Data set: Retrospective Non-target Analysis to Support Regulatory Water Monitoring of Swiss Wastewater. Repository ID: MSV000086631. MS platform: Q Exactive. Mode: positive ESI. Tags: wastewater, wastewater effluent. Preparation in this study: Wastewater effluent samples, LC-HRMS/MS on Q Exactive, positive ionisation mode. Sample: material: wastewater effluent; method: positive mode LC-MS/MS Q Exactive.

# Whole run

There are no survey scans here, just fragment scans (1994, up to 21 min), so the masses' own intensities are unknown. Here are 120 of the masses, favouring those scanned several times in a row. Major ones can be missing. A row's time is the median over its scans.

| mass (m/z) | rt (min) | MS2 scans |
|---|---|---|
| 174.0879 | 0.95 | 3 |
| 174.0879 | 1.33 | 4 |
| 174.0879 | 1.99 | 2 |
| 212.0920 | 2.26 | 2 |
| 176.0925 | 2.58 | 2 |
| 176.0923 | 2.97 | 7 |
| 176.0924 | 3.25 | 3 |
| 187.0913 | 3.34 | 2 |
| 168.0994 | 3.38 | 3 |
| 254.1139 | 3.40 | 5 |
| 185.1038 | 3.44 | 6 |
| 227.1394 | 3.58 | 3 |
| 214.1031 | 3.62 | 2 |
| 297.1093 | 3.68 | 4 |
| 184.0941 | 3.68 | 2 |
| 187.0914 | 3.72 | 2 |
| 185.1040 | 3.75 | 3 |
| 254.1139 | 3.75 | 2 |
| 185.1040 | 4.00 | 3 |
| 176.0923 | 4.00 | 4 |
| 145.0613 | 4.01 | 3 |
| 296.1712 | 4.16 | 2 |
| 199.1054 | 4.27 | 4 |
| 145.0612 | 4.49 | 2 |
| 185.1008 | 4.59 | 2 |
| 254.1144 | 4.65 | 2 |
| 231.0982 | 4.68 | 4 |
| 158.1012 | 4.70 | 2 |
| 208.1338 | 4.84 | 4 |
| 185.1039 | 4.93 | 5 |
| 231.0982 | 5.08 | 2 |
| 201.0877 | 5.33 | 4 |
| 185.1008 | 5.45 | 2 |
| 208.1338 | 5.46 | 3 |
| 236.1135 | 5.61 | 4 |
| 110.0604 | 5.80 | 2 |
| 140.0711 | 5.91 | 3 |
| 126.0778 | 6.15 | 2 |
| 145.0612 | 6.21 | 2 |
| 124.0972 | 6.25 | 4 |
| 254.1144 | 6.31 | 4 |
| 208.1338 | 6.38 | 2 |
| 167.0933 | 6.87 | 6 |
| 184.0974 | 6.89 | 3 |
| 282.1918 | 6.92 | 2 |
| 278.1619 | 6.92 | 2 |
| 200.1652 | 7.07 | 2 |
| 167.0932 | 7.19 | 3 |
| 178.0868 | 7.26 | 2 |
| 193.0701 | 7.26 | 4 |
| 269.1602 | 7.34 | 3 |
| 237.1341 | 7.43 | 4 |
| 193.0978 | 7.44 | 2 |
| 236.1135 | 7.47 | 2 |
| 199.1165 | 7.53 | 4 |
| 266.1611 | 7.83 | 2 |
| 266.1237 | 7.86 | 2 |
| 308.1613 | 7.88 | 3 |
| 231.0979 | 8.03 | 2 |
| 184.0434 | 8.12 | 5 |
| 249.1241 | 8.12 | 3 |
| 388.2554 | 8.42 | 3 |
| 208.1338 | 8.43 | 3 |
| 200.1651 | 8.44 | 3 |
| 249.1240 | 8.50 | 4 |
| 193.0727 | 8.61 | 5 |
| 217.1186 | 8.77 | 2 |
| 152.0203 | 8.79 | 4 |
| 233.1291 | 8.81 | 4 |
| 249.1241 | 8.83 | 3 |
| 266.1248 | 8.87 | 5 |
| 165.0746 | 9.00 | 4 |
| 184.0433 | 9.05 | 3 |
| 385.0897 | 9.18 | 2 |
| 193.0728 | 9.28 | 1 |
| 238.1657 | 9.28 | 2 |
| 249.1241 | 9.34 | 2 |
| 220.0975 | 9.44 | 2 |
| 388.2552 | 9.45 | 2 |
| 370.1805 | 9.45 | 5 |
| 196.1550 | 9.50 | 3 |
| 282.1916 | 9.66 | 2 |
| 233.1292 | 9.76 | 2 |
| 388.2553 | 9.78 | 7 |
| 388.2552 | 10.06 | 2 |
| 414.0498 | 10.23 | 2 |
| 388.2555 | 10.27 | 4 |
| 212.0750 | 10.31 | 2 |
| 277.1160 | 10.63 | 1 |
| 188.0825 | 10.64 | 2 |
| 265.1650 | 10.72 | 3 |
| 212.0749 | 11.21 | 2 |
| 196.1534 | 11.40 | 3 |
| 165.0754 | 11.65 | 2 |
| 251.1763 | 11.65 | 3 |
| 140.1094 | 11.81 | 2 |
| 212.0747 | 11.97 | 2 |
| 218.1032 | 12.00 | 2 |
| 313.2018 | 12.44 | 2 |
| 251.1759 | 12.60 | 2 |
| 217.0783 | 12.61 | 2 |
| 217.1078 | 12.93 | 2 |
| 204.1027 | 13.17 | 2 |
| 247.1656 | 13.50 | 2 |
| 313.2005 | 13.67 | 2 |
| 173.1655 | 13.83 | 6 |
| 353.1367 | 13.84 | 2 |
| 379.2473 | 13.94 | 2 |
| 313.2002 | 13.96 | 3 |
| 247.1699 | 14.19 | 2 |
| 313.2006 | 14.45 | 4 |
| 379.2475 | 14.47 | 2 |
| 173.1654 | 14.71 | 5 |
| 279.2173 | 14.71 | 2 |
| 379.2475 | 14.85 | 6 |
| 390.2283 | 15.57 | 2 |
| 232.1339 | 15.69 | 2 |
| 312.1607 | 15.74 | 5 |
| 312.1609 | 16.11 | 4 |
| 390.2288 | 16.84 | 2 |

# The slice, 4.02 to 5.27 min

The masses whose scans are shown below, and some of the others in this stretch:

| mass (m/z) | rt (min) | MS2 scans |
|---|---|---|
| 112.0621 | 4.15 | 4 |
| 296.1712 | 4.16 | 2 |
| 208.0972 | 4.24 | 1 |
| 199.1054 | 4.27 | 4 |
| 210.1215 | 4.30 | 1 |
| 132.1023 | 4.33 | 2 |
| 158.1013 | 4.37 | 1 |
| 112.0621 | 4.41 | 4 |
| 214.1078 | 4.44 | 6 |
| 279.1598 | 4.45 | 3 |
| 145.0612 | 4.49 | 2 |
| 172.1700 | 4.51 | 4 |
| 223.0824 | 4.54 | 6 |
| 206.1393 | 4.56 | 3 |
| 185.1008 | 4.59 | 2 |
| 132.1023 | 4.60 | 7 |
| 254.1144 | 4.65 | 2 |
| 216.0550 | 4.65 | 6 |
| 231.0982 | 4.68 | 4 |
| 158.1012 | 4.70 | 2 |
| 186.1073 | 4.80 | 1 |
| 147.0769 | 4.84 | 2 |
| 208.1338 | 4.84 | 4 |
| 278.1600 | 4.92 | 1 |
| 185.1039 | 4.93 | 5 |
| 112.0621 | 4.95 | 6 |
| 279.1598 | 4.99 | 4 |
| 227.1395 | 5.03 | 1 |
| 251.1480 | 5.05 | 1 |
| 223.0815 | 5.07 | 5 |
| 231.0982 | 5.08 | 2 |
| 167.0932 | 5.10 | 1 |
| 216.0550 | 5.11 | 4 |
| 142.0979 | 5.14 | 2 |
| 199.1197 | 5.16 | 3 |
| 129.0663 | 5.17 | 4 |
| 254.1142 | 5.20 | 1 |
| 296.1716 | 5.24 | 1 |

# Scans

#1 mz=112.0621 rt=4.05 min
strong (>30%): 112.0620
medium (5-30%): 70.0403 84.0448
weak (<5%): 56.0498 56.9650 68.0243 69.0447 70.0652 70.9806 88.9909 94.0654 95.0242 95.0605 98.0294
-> Ion formula C3H6N5+; adduct and structure open.

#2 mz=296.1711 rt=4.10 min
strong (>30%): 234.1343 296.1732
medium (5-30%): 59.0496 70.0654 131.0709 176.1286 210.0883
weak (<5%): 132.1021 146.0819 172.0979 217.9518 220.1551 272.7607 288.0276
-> C12H26NO7+; most likely C12H25NO7 as [M+H]+. No structure assigned. (p = 0.97). Likely class: Carboxylic acids and derivatives.
Structure candidates for C12H25NO7 [M+H]+, most likely first: O=C(O)COCCN(CCOCCO)CCOCCO (in silico) 0.17; something else 0.83
Annotated peaks: 296.1732 C12H26NO7+ (precursor); 234.1343 C10H20NO5+ (loss of C2H6O2); 220.1551 C10H22NO4+ (loss of C2H4O3); 176.1286 C8H18NO3+; 146.0819 C6H12NO3+; 132.1021 C6H14NO2+; 131.0709 C6H11O3+; 70.0654 C4H8N+; 59.0496 C3H7O+

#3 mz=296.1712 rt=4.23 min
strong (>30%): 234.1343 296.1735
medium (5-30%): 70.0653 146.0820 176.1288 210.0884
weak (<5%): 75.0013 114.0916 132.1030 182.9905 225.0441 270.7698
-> C12H26NO7+; most likely C12H25NO7 as [M+H]+. No structure assigned. (p = 0.96). Likely class: Carboxylic acids and derivatives.
Structure candidates for C12H25NO7 [M+H]+, most likely first: O=C(O)COCCN(CCOCCO)CCOCCO (in silico) 0.17; something else 0.83
Annotated peaks: 296.1735 C12H26NO7+ (precursor); 234.1343 C10H20NO5+ (loss of C2H6O2); 210.0884 C11H14O4+•; 176.1288 C8H18NO3+; 146.0820 C6H12NO3+; 114.0916 C6H12NO+; 70.0653 C4H8N+

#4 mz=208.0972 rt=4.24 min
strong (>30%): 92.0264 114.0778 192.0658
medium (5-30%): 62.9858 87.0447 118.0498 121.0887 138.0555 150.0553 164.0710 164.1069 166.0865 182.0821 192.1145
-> Tentative composition C11H14NO3+. (p = 0.63).
Annotated peaks: 192.0658 C10H10NO3+ (loss of CH4); 182.0821 C9H12NO3+ (loss of C2H2); 166.0865 C9H12NO2+ (loss of C2H2O); 164.1069 C10H14NO+ (loss of CO2); 164.0710 C9H10NO2+ (loss of C2H4O); 150.0553 C8H8NO2+ (loss of C3H6O); 138.0555 C7H8NO2+ (loss of C4H6O); 118.0498 C4H8NO3+ (loss of C7H6); 92.0264 C6H4O+•; 87.0447 C4H7O2+

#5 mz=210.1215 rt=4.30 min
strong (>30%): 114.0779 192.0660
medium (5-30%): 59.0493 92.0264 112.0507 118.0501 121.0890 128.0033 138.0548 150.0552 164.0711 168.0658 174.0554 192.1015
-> Low-mass fragments fit 59.0493 C3H7O+.

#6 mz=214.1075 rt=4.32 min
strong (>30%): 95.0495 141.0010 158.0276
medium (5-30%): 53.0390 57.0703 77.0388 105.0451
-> Low-mass fragments fit 105.0451 C6H5N2+, 95.0495 C6H7O+, 77.0388 C6H5+, 57.0703 C4H9+, 53.0390 C4H5+.

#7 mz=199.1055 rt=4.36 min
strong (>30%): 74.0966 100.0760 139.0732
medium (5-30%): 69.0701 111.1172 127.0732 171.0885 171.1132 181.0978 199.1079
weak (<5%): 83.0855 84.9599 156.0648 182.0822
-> C9H15N2O3+; most likely C9H14N2O3 as [M+H]+. No structure assigned. (p = 0.72).
Annotated peaks: 199.1079 C9H15N2O3+ (precursor); 181.0978 C9H13N2O2+ (loss of H2O); 171.1132 C8H15N2O2+ (loss of CO); 111.1172 C8H15+ (loss of CN2O3); 100.0760 C5H10NO+ (loss of C4H5NO2); 83.0855 C6H11+; 74.0966 C4H12N+; 69.0701 C5H9+

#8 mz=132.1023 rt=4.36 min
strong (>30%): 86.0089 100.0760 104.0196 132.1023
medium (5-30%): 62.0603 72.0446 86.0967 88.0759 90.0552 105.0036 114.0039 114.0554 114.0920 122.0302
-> C6H14NO2+; most likely C6H13NO2 as [M+H]+. No structure assigned. (p = 0.95).
Annotated peaks: 132.1023 C6H14NO2+ (precursor); 114.0920 C6H12NO+ (loss of H2O); 100.0760 C5H10NO+ (loss of CH4O); 90.0552 C3H8NO2+ (loss of C3H6); 88.0759 C4H10NO+ (loss of C2H4O); 86.0967 C5H12N+ (loss of CH2O2); 72.0446 C3H6NO+ (loss of C3H8O); 62.0603 C2H8NO+ (loss of C4H6O)

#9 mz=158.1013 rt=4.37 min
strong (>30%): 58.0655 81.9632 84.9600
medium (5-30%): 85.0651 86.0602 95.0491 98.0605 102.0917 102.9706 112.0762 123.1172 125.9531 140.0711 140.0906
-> Low-mass fragments fit 58.0655 C3H8N+.

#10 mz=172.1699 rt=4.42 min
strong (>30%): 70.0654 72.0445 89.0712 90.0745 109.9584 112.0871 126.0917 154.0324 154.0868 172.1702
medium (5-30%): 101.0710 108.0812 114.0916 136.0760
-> C10H22NO+; most likely C10H21NO as [M+H]+. No structure assigned.

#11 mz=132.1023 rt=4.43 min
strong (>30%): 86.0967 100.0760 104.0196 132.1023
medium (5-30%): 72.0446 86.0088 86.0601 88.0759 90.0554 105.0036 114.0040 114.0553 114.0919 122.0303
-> C6H14NO2+; most likely C6H13NO2 as [M+H]+. No structure assigned. (p = 0.95).
Annotated peaks: 132.1023 C6H14NO2+ (precursor); 114.0919 C6H12NO+ (loss of H2O); 100.0760 C5H10NO+ (loss of CH4O); 90.0554 C3H8NO2+ (loss of C3H6); 88.0759 C4H10NO+ (loss of C2H4O); 86.0967 C5H12N+ (loss of CH2O2); 86.0601 C4H8NO+ (loss of C2H6O); 72.0446 C3H6NO+ (loss of C3H8O)

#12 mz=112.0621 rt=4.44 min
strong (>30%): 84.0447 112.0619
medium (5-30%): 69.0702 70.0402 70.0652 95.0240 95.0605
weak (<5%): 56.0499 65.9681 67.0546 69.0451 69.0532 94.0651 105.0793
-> Ion formula C3H6N5+; adduct and structure open.

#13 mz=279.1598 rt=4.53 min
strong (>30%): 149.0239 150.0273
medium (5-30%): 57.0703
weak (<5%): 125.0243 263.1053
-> Tentatively Dibutyl phthalate, CCCCOC(=O)c1ccccc1C(=O)OCCCC or a related isomer (C16H22O4, [M+H]+). (p = 0.65). Likely class: Benzene and substituted derivatives.
Structure candidates for C16H22O4 [M+H]+, most likely first: Dibutyl phthalate, CCCCOC(=O)c1ccccc1C(=O)OCCCC 0.26; Diisobutyl phthalate, CC(C)COC(=O)c1ccccc1C(=O)OCC(C)C 0.06; Octyl hydrogen phthalate, CCCCCCCCOC(=O)c1ccccc1C(=O)O 0.04; something else 0.64
Annotated peaks: 149.0239 C8H5O3+; 57.0703 C4H9+

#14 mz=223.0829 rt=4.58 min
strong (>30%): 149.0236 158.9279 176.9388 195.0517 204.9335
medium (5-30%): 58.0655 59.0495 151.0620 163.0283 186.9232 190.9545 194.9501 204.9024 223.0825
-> Tentative composition C9H11N4O3+. A better scan would help confirm this.

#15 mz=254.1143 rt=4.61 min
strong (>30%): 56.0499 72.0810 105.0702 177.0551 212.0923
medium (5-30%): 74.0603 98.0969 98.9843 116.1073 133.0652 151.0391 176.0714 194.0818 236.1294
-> Ranked ion formulas (unconfirmed): C11H16N3O4+, score 0.75. If C11H16N3O4+: assigned product ions: 212.0923 C10H14NO4+, 194.0818 C10H12NO3+, 177.0551 C10H9O3+, 176.0714 C10H10NO2+, 151.0391 C8H7O3+, 133.0652 C9H9O+, 105.0702 C8H9+, 98.0969 C6H12N+, 74.0603 C3H8NO+, 72.0810 C4H10N+, 56.0499 C3H6N+.

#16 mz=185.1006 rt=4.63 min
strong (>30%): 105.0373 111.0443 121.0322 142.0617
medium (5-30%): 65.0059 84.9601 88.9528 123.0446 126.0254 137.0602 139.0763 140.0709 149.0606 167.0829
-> Unassigned.

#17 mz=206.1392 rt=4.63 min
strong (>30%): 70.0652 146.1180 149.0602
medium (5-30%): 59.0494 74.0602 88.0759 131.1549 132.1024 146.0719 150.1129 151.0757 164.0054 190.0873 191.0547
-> C9H20NO4+; most likely C9H19NO4 as [M+H]+. No structure assigned. (p = 0.72).
Annotated peaks: 150.1129 C6H16NO3+ (loss of C3H4O); 146.1180 C7H16NO2+ (loss of C2H4O2); 132.1024 C6H14NO2+ (loss of C3H6O2); 88.0759 C4H10NO+; 74.0602 C3H8NO+; 70.0652 C4H8N+; 59.0494 C3H7O+

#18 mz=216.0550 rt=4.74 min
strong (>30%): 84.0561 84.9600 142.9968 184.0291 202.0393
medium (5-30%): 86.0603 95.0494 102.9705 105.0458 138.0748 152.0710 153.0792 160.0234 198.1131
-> Mass differences fit CH4O to 184.0291. Low-mass fragments fit 152.0710 C8H10NO2+, 95.0494 C6H7O+, 86.0603 C4H8NO+, 84.0561 C3H6N3+.

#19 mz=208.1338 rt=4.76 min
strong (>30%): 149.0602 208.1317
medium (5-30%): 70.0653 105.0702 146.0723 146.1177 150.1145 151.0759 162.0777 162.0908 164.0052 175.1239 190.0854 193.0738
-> Tentative composition C12H18NO2+. (p = 0.85).
Annotated peaks: 208.1317 C12H18NO2+ (precursor); 151.0759 C9H11O2+ (loss of C3H7N); 149.0602 C9H9O2+ (loss of C3H9N); 105.0702 C8H9+; 70.0653 C4H8N+

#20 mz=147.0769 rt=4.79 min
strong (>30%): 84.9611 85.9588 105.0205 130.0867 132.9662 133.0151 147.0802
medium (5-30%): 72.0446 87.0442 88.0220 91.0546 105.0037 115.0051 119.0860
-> Tentative composition C5H11N2O3+.

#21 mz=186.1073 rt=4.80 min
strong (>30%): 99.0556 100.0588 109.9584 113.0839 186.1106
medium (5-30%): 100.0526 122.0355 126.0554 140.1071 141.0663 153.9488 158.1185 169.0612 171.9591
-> Tentative composition C7H13N4O2+. The selected precursor is its M+1 isotope peak.

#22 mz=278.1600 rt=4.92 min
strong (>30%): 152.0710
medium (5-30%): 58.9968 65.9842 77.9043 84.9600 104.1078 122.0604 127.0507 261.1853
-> Low-mass fragments fit 127.0507 C5H7N2O2+. Ranked ion formulas (unconfirmed): C12H24NO6+, score 0.08.

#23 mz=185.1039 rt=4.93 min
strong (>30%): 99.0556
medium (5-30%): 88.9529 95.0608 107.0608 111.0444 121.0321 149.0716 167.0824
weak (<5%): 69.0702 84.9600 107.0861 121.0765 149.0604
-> Ion formula C7H13N4O2+; adduct and structure open. (p = 0.91).
Annotated peaks: 107.0608 C6H7N2+ (loss of CH6N2O2); 99.0556 C4H7N2O+ (loss of C3H6N2O); 95.0608 C5H7N2+ (loss of C2H6N2O2)

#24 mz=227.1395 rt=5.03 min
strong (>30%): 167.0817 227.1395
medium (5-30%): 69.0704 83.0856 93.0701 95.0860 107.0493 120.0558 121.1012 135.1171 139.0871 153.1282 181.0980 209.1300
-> [M+H]+ of C11H18N2O3, probably Amobarbital, CCC1(CCC(C)C)C(=O)N=C(O)NC1=O. (p = 0.73). Likely class: Diazines.
Structure candidates for C11H18N2O3 [M+H]+, most likely first: Amobarbital, CCC1(CCC(C)C)C(=O)N=C(O)NC1=O 0.73; something else 0.27
Annotated peaks: 227.1395 C11H19N2O3+ (precursor); 209.1300 C11H17N2O2+ (loss of H2O); 181.0980 C9H13N2O2+ (loss of C2H6O); 167.0817 C8H11N2O2+ (loss of C3H8O); 153.1282 C10H17O+ (loss of CH2N2O2); 139.0871 C7H11N2O+ (loss of C4H8O2); 135.1171 C10H15+ (loss of CH4N2O3); 121.1012 C9H13+; 107.0493 C7H7O+; 95.0860 C7H11+; 93.0701 C7H9+; 83.0856 C6H11+; 69.0704 C5H9+

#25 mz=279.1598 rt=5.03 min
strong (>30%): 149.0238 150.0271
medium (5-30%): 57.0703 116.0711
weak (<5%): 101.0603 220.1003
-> C16H23O4+; most likely C16H22O4 as [M+H]+. No structure assigned. Much of the strong signal is not assigned to this ion.

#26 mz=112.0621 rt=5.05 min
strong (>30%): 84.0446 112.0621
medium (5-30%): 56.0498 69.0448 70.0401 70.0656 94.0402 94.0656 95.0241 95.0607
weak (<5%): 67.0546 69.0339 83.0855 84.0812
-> Ion formula C3H6N5+; adduct and structure open.

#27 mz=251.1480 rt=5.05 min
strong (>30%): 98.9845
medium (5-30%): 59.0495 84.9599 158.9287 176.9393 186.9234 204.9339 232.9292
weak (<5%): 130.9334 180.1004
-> Likely inorganic or metal-containing ion. (p = 0.80)

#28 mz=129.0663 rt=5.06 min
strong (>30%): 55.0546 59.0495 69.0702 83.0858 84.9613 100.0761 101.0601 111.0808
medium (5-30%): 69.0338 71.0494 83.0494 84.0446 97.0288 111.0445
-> Ion formula C5H9N2O2+; adduct and structure open.

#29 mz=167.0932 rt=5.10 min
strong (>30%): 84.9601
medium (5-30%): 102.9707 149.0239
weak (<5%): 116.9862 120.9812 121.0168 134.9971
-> Tentative composition C7H11N4O+. This ion alone may not settle the call. Much of the strong signal is not assigned to this ion.

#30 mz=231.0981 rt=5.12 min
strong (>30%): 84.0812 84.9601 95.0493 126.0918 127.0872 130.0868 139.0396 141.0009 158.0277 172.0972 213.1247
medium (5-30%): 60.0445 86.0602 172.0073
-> Ion formula C9H15N2O5+; adduct and structure open. A better scan would help confirm this. (p = 0.95).
Annotated peaks: 172.0972 C8H14NO3+ (loss of CHNO2); 139.0396 C7H7O3+ (loss of C2H8N2O2); 130.0868 C6H12NO2+; 127.0872 C6H11N2O+; 126.0918 C7H12NO+; 95.0493 C6H7O+; 86.0602 C4H8NO+; 84.0812 C5H10N+; 60.0445 C2H6NO+

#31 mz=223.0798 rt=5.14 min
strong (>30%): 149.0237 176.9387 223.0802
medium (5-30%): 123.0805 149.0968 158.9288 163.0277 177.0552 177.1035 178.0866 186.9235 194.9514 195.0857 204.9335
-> Low-mass fragments fit 149.0968 C10H13O+, 123.0805 C8H11O+.

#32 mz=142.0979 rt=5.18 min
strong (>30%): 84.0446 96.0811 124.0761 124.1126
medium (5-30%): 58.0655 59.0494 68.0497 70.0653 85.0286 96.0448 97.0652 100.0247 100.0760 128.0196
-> C6H12N3O+; most likely C6H11N3O as [M+H]+. No structure assigned.

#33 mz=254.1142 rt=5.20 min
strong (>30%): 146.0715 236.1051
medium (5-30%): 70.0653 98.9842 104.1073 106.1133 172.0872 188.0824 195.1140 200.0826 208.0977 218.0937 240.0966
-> C11H16N3O4+; most likely C11H15N3O4 as [M+H]+. No structure assigned. (p = 0.92).
Annotated peaks: 218.0937 C11H12N3O2+ (loss of 2 H2O); 200.0826 C11H10N3O+ (loss of 3 H2O); 195.1140 C10H15N2O2+ (loss of CHNO2); 188.0824 C10H10N3O+; 172.0872 C10H10N3+; 146.0715 C8H8N3+; 70.0653 C4H8N+

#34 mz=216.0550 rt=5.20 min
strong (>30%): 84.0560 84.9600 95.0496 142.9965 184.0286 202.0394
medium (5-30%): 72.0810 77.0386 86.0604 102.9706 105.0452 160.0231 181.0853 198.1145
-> Mass differences fit CH4O to 184.0286. Low-mass fragments fit 105.0452 C6H5N2+, 95.0496 C6H7O+, 86.0604 C4H8NO+, 84.0560 C3H6N3+, 77.0386 C6H5+, 72.0810 C4H10N+.

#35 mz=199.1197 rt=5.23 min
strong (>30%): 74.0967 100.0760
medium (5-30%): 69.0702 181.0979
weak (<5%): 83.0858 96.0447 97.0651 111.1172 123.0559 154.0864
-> C8H15N4O2+; most likely C8H14N4O2 as [M+H]+. No structure assigned. (p = 0.87).
Annotated peaks: 100.0760 C5H10NO+ (loss of C3H5N3O); 74.0967 C4H12N+; 69.0702 C5H9+

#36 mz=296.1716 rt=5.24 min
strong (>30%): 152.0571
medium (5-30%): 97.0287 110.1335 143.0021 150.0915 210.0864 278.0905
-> Tentative composition C12H26NO7+. A better scan would help confirm this. Much of the strong signal is not assigned to this ion.

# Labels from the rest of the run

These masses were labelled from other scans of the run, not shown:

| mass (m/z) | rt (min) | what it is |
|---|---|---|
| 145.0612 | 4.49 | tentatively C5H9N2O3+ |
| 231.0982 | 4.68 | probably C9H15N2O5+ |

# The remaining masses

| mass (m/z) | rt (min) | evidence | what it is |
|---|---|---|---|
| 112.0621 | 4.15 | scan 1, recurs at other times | probably C3H6N5+ (perhaps background, or a peak's tail) |
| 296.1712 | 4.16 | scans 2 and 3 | probably C12H25NO7 [M+H]+ |
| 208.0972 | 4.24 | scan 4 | tentatively C11H14NO3+ |
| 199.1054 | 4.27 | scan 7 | probably C9H14N2O3 [M+H]+ |
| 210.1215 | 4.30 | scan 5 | no label |
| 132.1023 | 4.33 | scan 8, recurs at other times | probably C6H13NO2 [M+H]+ (perhaps background, or a peak's tail) |
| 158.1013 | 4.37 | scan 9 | no label |
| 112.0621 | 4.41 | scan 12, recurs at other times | probably C3H6N5+ (perhaps background, or a peak's tail) |
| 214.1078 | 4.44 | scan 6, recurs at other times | no label (perhaps background, or a peak's tail) |
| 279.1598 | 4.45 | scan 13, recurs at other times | tentatively Dibutyl phthalate or an isomer, C16H22O4 [M+H]+, usually a lab contaminant (perhaps background, or a peak's tail) |
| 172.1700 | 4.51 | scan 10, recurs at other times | probably C10H21NO [M+H]+ (perhaps background, or a peak's tail) |
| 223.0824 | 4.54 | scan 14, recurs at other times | tentatively C9H11N4O3+ (perhaps background, or a peak's tail) |
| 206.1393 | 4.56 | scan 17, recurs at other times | probably C9H19NO4 [M+H]+ (perhaps background, or a peak's tail) |
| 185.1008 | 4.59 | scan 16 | no label |
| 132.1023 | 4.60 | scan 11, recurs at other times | probably C6H13NO2 [M+H]+ (perhaps background, or a peak's tail) |
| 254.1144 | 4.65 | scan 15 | no label |
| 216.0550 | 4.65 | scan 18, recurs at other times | no label (perhaps background, or a peak's tail) |
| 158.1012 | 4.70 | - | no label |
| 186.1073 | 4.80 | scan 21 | perhaps an isotope peak of C7H13N4O2+ |
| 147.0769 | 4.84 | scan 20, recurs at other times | tentatively C5H11N2O3+ (perhaps background, or a peak's tail) |
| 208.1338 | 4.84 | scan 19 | tentatively C12H18NO2+ |
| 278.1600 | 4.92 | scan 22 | no label |
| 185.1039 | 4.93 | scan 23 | C7H13N4O2+ |
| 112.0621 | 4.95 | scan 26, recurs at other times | probably C3H6N5+ (perhaps background, or a peak's tail) |
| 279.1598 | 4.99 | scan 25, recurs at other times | probably C16H22O4 [M+H]+ (the spectrum may be mixed) (perhaps background, or a peak's tail) |
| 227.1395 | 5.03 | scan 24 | likely Amobarbital, C11H18N2O3 [M+H]+ |
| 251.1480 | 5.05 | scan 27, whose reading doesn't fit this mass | no label |
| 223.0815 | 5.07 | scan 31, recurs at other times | no label (perhaps background, or a peak's tail) |
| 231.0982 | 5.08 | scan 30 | probably C9H15N2O5+ |
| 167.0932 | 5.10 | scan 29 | tentatively C7H11N4O+ (the spectrum may be mixed) |
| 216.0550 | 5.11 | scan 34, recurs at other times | no label (perhaps background, or a peak's tail) |
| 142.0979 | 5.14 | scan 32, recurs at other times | probably C6H11N3O [M+H]+ (perhaps background, or a peak's tail) |
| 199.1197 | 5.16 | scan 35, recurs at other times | probably C8H14N4O2 [M+H]+ (perhaps background, or a peak's tail) |
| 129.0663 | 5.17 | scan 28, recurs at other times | probably C5H9N2O2+ (perhaps background, or a peak's tail) |
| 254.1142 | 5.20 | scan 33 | probably C11H15N3O4 [M+H]+ |
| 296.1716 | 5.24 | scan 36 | tentatively C12H26NO7+ (the spectrum may be mixed) |